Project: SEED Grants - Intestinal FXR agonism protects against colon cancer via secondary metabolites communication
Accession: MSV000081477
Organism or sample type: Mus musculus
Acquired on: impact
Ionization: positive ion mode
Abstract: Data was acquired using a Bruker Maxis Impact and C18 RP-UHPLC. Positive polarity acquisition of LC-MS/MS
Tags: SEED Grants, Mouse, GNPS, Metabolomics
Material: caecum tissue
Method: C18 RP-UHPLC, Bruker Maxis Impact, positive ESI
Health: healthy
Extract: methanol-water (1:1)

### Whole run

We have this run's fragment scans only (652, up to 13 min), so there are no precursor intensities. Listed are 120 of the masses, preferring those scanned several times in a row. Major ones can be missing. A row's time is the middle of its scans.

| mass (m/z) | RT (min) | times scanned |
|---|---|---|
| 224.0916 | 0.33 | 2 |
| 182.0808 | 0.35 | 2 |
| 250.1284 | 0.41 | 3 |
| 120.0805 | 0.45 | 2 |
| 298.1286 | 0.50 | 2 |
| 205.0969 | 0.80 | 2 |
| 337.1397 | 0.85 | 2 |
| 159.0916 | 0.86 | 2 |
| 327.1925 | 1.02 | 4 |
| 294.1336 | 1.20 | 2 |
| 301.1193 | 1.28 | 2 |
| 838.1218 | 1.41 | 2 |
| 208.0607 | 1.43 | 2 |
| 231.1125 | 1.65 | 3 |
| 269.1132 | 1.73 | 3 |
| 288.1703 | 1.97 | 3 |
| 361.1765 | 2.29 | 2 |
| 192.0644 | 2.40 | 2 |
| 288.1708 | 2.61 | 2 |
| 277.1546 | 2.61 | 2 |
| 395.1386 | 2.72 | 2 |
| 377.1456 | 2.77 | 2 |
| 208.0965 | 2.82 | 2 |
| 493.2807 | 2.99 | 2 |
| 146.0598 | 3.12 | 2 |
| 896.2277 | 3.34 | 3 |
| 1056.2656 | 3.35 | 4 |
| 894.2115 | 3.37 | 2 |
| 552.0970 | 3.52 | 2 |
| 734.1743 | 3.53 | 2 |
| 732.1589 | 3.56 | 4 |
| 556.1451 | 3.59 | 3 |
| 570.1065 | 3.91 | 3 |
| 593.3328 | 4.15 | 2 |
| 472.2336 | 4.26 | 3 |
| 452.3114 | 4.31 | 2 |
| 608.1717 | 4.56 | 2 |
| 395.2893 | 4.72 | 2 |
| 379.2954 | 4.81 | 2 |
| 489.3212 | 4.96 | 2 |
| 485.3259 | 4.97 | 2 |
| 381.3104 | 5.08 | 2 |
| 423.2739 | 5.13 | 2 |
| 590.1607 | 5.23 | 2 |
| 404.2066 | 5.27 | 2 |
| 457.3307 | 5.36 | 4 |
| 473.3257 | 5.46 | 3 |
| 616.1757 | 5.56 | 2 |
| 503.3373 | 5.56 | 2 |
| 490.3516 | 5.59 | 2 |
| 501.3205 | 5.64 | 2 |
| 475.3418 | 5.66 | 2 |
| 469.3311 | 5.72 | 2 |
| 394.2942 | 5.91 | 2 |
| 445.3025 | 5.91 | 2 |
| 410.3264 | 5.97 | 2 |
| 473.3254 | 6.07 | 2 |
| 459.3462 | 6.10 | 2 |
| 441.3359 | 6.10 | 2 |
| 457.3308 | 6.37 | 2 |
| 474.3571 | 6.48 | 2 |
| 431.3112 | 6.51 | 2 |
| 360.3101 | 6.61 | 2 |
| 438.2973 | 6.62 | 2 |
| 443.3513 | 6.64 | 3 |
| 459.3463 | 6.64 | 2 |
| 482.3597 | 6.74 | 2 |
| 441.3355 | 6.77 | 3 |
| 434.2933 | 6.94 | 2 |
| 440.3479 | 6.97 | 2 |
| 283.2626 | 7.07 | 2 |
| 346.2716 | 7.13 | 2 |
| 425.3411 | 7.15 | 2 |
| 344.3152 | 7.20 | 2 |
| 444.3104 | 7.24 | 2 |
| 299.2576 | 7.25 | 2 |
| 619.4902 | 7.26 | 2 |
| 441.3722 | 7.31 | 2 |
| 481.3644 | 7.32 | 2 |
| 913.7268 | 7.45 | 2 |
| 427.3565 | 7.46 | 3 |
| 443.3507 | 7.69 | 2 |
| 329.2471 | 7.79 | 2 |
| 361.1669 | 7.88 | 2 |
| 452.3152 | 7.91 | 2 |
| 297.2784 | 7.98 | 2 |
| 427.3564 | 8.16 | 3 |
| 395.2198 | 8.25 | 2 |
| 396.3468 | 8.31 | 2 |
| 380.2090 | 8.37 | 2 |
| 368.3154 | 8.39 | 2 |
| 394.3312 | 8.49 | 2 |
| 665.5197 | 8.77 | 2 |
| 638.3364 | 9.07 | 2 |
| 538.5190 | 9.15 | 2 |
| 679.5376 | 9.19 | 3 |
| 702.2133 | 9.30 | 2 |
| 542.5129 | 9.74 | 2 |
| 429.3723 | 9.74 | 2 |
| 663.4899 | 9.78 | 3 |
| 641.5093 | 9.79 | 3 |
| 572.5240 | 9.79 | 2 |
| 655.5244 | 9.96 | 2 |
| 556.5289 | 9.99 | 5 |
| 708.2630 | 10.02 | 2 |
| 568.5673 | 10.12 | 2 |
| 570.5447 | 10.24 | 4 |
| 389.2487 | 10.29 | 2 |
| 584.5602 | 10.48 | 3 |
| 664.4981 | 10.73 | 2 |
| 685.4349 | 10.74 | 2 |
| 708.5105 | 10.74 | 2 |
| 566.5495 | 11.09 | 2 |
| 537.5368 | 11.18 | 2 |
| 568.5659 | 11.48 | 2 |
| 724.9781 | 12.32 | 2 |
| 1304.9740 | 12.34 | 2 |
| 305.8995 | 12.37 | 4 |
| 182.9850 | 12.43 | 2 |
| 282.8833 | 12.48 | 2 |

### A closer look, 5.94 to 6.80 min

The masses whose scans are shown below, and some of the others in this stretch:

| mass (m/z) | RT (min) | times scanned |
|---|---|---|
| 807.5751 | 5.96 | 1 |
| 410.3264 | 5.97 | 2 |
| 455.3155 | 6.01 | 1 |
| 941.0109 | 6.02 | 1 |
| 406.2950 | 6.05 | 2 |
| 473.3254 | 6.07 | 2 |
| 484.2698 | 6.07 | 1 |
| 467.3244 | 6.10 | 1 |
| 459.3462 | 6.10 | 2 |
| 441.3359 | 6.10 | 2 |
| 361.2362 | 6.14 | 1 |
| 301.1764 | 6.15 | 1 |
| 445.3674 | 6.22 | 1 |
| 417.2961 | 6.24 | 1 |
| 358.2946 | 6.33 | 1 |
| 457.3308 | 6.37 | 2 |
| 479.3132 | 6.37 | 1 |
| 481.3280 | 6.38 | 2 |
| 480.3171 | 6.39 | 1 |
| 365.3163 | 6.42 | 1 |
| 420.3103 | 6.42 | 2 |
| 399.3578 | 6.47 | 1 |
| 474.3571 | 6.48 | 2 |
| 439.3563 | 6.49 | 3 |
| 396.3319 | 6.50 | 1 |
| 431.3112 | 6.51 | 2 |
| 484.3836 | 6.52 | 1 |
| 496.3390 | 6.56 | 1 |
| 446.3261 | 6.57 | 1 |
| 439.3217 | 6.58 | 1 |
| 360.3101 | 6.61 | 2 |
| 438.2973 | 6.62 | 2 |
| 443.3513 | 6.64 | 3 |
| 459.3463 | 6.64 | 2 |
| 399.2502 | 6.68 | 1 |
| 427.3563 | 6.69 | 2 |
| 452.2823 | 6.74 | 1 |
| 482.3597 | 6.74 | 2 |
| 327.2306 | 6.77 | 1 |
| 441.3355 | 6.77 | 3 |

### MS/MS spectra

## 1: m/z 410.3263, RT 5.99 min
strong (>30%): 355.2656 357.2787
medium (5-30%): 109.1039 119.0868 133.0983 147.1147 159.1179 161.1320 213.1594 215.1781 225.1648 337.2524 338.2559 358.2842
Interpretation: Likely Deoxycholic acid, CC(CCC(=O)O)C1CCC2C3CCC4CC(O)CCC4(C)C3CC(O)C12C or a close isomer (C24H40O4, [M+NH4]+).

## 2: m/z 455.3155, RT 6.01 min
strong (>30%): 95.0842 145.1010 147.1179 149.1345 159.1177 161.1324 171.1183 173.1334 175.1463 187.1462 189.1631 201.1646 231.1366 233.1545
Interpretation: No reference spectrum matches. No formula scored well. Fragments with one fitting formula: 161.1324 C12H17+, 145.1010 C11H13+.

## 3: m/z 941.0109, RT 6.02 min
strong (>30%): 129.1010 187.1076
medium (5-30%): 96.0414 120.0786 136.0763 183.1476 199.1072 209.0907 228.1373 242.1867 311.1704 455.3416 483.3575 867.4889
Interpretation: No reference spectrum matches. No formula scored well.

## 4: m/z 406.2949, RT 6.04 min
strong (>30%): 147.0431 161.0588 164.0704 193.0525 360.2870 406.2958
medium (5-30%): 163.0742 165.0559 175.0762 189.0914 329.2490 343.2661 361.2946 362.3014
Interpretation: Ion formula probably C24H40NO4+. This scan alone may not settle the call.

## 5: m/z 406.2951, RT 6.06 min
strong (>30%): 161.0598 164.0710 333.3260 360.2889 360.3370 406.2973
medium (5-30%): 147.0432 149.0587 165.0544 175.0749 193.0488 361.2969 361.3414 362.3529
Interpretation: The ion is C24H40NO4+. This scan alone may not settle the call.
Fragment ions: 147.0432 = C9H7O2+; 149.0587 = C9H9O2+; 161.0598 = C10H9O2+; 164.0710 = C9H10NO2+; 165.0544 = C9H9O3+; 175.0749 = C11H11O2+; 193.0488 = C10H9O4+; 360.2889 = C23H38NO2+ (loss of CH2O2); 361.2969 = C23H39NO2+•; 406.2973 = precursor

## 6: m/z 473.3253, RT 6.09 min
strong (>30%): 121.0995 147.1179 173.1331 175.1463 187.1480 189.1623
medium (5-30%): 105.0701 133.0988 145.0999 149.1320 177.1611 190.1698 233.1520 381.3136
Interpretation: The ion is C29H45O5+. This scan alone may not settle the call.

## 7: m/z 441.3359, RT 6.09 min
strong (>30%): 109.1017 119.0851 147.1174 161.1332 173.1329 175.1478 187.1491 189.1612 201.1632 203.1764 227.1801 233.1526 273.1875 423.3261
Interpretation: The ion is C29H45O3+.
Fragment ions: 109.1017 = C8H13+; 119.0851 = C9H11+; 147.1174 = C11H15+; 173.1329 = C13H17+; 175.1478 = C13H19+; 201.1632 = C15H21+; 233.1526 = C15H21O2+; 423.3261 = C29H43O2+ (loss of H2O)

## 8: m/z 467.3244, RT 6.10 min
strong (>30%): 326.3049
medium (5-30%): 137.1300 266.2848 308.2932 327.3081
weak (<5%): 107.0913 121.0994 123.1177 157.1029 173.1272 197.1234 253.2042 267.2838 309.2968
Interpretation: Likely the lipid PE-Cer 20:0;O2 (C22H47N2O6P, [M+H]+).
Fragment ions: 266.2848 = C18H36N+; 308.2932 = C20H38NO+; 326.3049 = C20H40NO2+

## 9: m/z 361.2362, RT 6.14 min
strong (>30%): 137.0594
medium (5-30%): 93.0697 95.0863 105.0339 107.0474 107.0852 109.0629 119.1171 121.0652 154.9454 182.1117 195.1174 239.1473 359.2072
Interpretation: C22H33O4+; most likely C22H32O4 as [M+H]+. No structure assigned.
Fragment ions: 93.0697 = C7H9+; 95.0863 = C7H11+; 105.0339 = C7H5O+; 107.0852 = C8H11+; 121.0652 = C8H9O+; 137.0594 = C8H9O2+

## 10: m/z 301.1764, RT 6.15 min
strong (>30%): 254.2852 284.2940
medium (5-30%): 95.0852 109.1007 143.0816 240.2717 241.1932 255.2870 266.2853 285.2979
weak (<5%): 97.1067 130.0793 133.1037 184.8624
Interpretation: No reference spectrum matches. No formula scored well. Fragments with one fitting formula: 109.1007 C8H13+, 95.0852 C7H11+.

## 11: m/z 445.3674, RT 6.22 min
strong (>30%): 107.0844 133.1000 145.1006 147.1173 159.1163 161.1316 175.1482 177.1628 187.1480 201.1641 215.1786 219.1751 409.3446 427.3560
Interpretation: The ion is C29H49O3+.
Fragment ions: 107.0844 = C8H11+; 133.1000 = C10H13+; 145.1006 = C11H13+; 147.1173 = C11H15+; 159.1163 = C12H15+; 161.1316 = C12H17+; 175.1482 = C13H19+; 177.1628 = C13H21+; 187.1480 = C14H19+; 201.1641 = C15H21+; 215.1786 = C16H23+; 409.3446 = C29H45O+ (loss of 2 H2O); 427.3560 = C29H47O2+ (loss of H2O)

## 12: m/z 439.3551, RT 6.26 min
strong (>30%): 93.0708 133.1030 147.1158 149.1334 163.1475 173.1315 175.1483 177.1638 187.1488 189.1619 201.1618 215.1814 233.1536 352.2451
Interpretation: The ion is C30H47O2+.

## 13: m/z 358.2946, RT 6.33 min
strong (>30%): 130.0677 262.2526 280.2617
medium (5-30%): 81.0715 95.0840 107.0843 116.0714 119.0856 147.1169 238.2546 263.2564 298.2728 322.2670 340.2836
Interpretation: The ion is C20H40NO4+.
Fragment ions: 107.0843 = C8H11+; 119.0856 = C9H11+; 147.1169 = C11H15+; 262.2526 = C18H32N+; 280.2617 = C18H34NO+ (loss of C2H6O3); 298.2728 = C18H36NO2+ (loss of C2H4O2); 340.2836 = C20H38NO3+ (loss of H2O)

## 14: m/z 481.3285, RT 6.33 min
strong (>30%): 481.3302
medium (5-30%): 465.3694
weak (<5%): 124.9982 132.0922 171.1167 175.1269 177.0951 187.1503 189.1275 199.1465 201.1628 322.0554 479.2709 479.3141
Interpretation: The ion is C29H46NaO4+. Another ion of the same compound would help confirm this.

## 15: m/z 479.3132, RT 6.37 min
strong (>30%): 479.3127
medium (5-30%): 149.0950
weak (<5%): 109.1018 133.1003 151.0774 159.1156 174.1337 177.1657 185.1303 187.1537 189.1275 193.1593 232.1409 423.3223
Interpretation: Ion formula probably C29H44NaO4+. This scan alone may not settle the call.

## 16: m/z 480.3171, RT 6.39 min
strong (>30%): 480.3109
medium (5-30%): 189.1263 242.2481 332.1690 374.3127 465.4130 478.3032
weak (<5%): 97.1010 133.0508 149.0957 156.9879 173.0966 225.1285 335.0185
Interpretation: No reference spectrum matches. No formula scored well. Fragments with one fitting formula: 149.0957 C10H13O+, 97.1010 C7H13+.

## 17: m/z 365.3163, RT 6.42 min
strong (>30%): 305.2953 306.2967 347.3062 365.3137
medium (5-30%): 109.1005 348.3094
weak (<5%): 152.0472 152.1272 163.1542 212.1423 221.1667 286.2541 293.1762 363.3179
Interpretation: Ion formula probably C22H41N2O2+. This scan alone may not settle the call.
Fragment ions: 109.1005 = C8H13+; 305.2953 = C20H37N2+ (loss of C2H4O2); 347.3062 = C22H39N2O+ (loss of H2O); 365.3137 = precursor

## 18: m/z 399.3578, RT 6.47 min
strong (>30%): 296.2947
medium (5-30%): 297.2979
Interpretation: Likely pendecamaine, CCCCCCCCCCCCCCCC(=O)NCCC[N+](C)(C)CC(=O)[O-] or a close isomer (C23H46N2O3, [M+H]+).
Fragment ions: 296.2947 = C19H38NO+

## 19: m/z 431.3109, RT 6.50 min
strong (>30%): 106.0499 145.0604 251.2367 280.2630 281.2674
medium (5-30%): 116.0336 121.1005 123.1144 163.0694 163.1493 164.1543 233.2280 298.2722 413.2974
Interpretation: Tentatively N-3-hydroxy-13-methyl-hexadecanoyl glycyl-serine, CC(C)CCCCCCCCCCCC(O)CC(=O)NCC(=O)NC(CO)C(=O)O or a related isomer (C22H42N2O6, [M+H]+). Likely class: Carboxylic acids and derivatives.
Fragment ions: 106.0499 = C3H8NO3+; 116.0336 = C4H6NO3+; 121.1005 = C9H13+; 145.0604 = C5H9N2O3+; 251.2367 = C17H31O+; 280.2630 = C18H34NO+; 298.2722 = C18H36NO2+

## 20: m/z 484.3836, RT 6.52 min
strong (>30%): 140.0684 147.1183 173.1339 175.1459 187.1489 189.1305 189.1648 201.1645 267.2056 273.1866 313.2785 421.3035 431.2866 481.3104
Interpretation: Ion formula probably C24H54NO8+. The call may need more than this one scan.

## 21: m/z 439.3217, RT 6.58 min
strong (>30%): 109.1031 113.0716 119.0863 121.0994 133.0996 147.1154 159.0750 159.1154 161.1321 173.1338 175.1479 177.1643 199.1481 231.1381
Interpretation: Ion formula probably C29H43O3+. This scan alone may not settle the call.

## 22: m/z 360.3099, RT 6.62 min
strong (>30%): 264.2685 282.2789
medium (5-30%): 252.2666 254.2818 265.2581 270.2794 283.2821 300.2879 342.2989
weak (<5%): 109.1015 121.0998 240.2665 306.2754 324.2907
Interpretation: A weak lead: Cer 20:0;O3, C20H41NO4, [M+H]+.
Fragment ions: 264.2685 = C18H34N+; 270.2794 = C17H36NO+ (loss of C3H6O3); 282.2789 = C18H36NO+ (loss of C2H6O3); 300.2879 = C18H38NO2+ (loss of C2H4O2); 342.2989 = C20H40NO3+ (loss of H2O)

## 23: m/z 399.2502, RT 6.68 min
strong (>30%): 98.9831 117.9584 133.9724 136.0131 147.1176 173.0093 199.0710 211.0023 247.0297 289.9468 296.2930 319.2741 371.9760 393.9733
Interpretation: Ion formula probably C18H40O7P+. This scan alone may not settle the call. Some main peaks are unassigned, so the spectrum may be mixed.

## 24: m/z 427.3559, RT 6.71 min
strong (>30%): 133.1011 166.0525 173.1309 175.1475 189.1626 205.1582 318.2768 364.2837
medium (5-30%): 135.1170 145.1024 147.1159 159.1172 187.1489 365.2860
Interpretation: Ion formula probably C29H47O2+. This scan alone may not settle the call.

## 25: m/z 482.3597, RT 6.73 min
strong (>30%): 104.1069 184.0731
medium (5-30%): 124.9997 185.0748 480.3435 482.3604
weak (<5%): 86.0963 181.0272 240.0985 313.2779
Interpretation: Likely the lipid LPC O-16:0 (C24H52NO6P, [M+H]+).
Fragment ions: 86.0963 = C5H12N+; 104.1069 = C5H14NO+; 124.9997 = C2H6O4P+; 184.0731 = C5H15NO4P+; 482.3604 = precursor

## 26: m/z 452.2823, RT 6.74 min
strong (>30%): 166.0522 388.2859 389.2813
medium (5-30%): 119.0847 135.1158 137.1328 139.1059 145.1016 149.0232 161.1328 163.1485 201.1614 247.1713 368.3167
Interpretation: Ion formula probably C25H42NO4S+.

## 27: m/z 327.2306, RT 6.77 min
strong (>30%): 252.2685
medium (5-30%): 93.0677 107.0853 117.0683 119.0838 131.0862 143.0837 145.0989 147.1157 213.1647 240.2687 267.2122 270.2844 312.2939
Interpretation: Ion formula probably C22H31O2+. Some main peaks are unassigned, so the spectrum may be mixed.

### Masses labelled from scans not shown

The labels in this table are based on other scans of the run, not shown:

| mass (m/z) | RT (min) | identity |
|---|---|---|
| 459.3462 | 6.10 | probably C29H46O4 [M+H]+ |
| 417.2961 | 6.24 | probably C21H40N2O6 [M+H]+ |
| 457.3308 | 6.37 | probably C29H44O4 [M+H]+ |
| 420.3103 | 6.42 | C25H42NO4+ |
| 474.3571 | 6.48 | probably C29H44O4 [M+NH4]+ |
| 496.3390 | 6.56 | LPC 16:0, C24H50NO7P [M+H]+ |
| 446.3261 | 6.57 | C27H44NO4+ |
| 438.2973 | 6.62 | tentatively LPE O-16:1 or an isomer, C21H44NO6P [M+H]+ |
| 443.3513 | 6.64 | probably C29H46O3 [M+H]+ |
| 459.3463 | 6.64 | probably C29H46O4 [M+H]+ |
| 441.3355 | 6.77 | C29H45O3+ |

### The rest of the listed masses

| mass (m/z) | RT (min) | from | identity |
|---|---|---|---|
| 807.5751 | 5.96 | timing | probably [2M+Na]+ of the molecule that gives 410.3264 (likely Deoxycholic acid or an isomer) |
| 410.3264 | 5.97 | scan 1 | likely Deoxycholic acid or an isomer, C24H40O4 [M+NH4]+ |
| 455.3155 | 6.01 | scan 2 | unlabelled |
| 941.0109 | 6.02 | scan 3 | unlabelled |
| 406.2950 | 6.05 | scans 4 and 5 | tentatively C24H40NO4+ |
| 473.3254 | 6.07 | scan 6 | probably C29H45O5+ |
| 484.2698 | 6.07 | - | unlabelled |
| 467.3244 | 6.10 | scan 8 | likely PE-Cer 20:0;O2, C22H47N2O6P [M+H]+ |
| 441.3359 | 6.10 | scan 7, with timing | probably [M+H-H2O]+ of the molecule that gives 459.3462 (C29H46O4) |
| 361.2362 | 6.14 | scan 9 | probably C22H32O4 [M+H]+ |
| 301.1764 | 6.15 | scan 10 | unlabelled |
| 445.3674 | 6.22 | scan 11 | C29H49O3+ |
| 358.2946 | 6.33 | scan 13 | C20H40NO4+ |
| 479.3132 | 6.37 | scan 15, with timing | probably [M+Na]+ of the molecule that gives 457.3308 (C29H44O4) |
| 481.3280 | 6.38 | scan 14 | probably C29H46NaO4+ |
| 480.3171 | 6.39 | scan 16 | unlabelled |
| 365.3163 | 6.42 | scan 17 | tentatively C22H41N2O2+ |
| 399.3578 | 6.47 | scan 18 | likely pendecamaine or an isomer, C23H46N2O3 [M+H]+, usually a lab contaminant |
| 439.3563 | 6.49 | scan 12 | probably C30H47O2+ |
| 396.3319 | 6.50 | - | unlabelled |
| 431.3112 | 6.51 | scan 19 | tentatively N-3-hydroxy-13-methyl-hexadecanoyl glycyl-serine or an isomer, C22H42N2O6 [M+H]+ |
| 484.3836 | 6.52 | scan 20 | tentatively C24H54NO8+ |
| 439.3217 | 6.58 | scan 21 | tentatively C29H43O3+ |
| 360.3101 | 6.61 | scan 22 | tentatively Cer 20:0;O3, C20H41NO4 [M+H]+ |
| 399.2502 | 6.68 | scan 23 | tentatively C18H40O7P+ (the spectrum may be mixed) |
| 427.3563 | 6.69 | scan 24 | tentatively C29H47O2+ |
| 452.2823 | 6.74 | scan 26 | tentatively C25H42NO4S+ |
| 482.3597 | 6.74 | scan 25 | likely LPC O-16:0, C24H52NO6P [M+H]+ |
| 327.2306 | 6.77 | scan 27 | tentatively C22H31O2+ (the spectrum may be mixed) |

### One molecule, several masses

- At 5.97 min, 2 masses probably come from one molecule, likely Deoxycholic acid or an isomer (C24H40O4): 410.3264 [M+NH4]+ and 807.5751 [2M+Na]+.
- At 6.10 min, 2 masses probably come from one molecule, C29H46O4: 459.3462 [M+H]+ and 441.3359 [M+H-H2O]+.
- At 6.37 min, 2 masses probably come from one molecule, C29H44O4: 457.3308 [M+H]+ and 479.3132 [M+Na]+.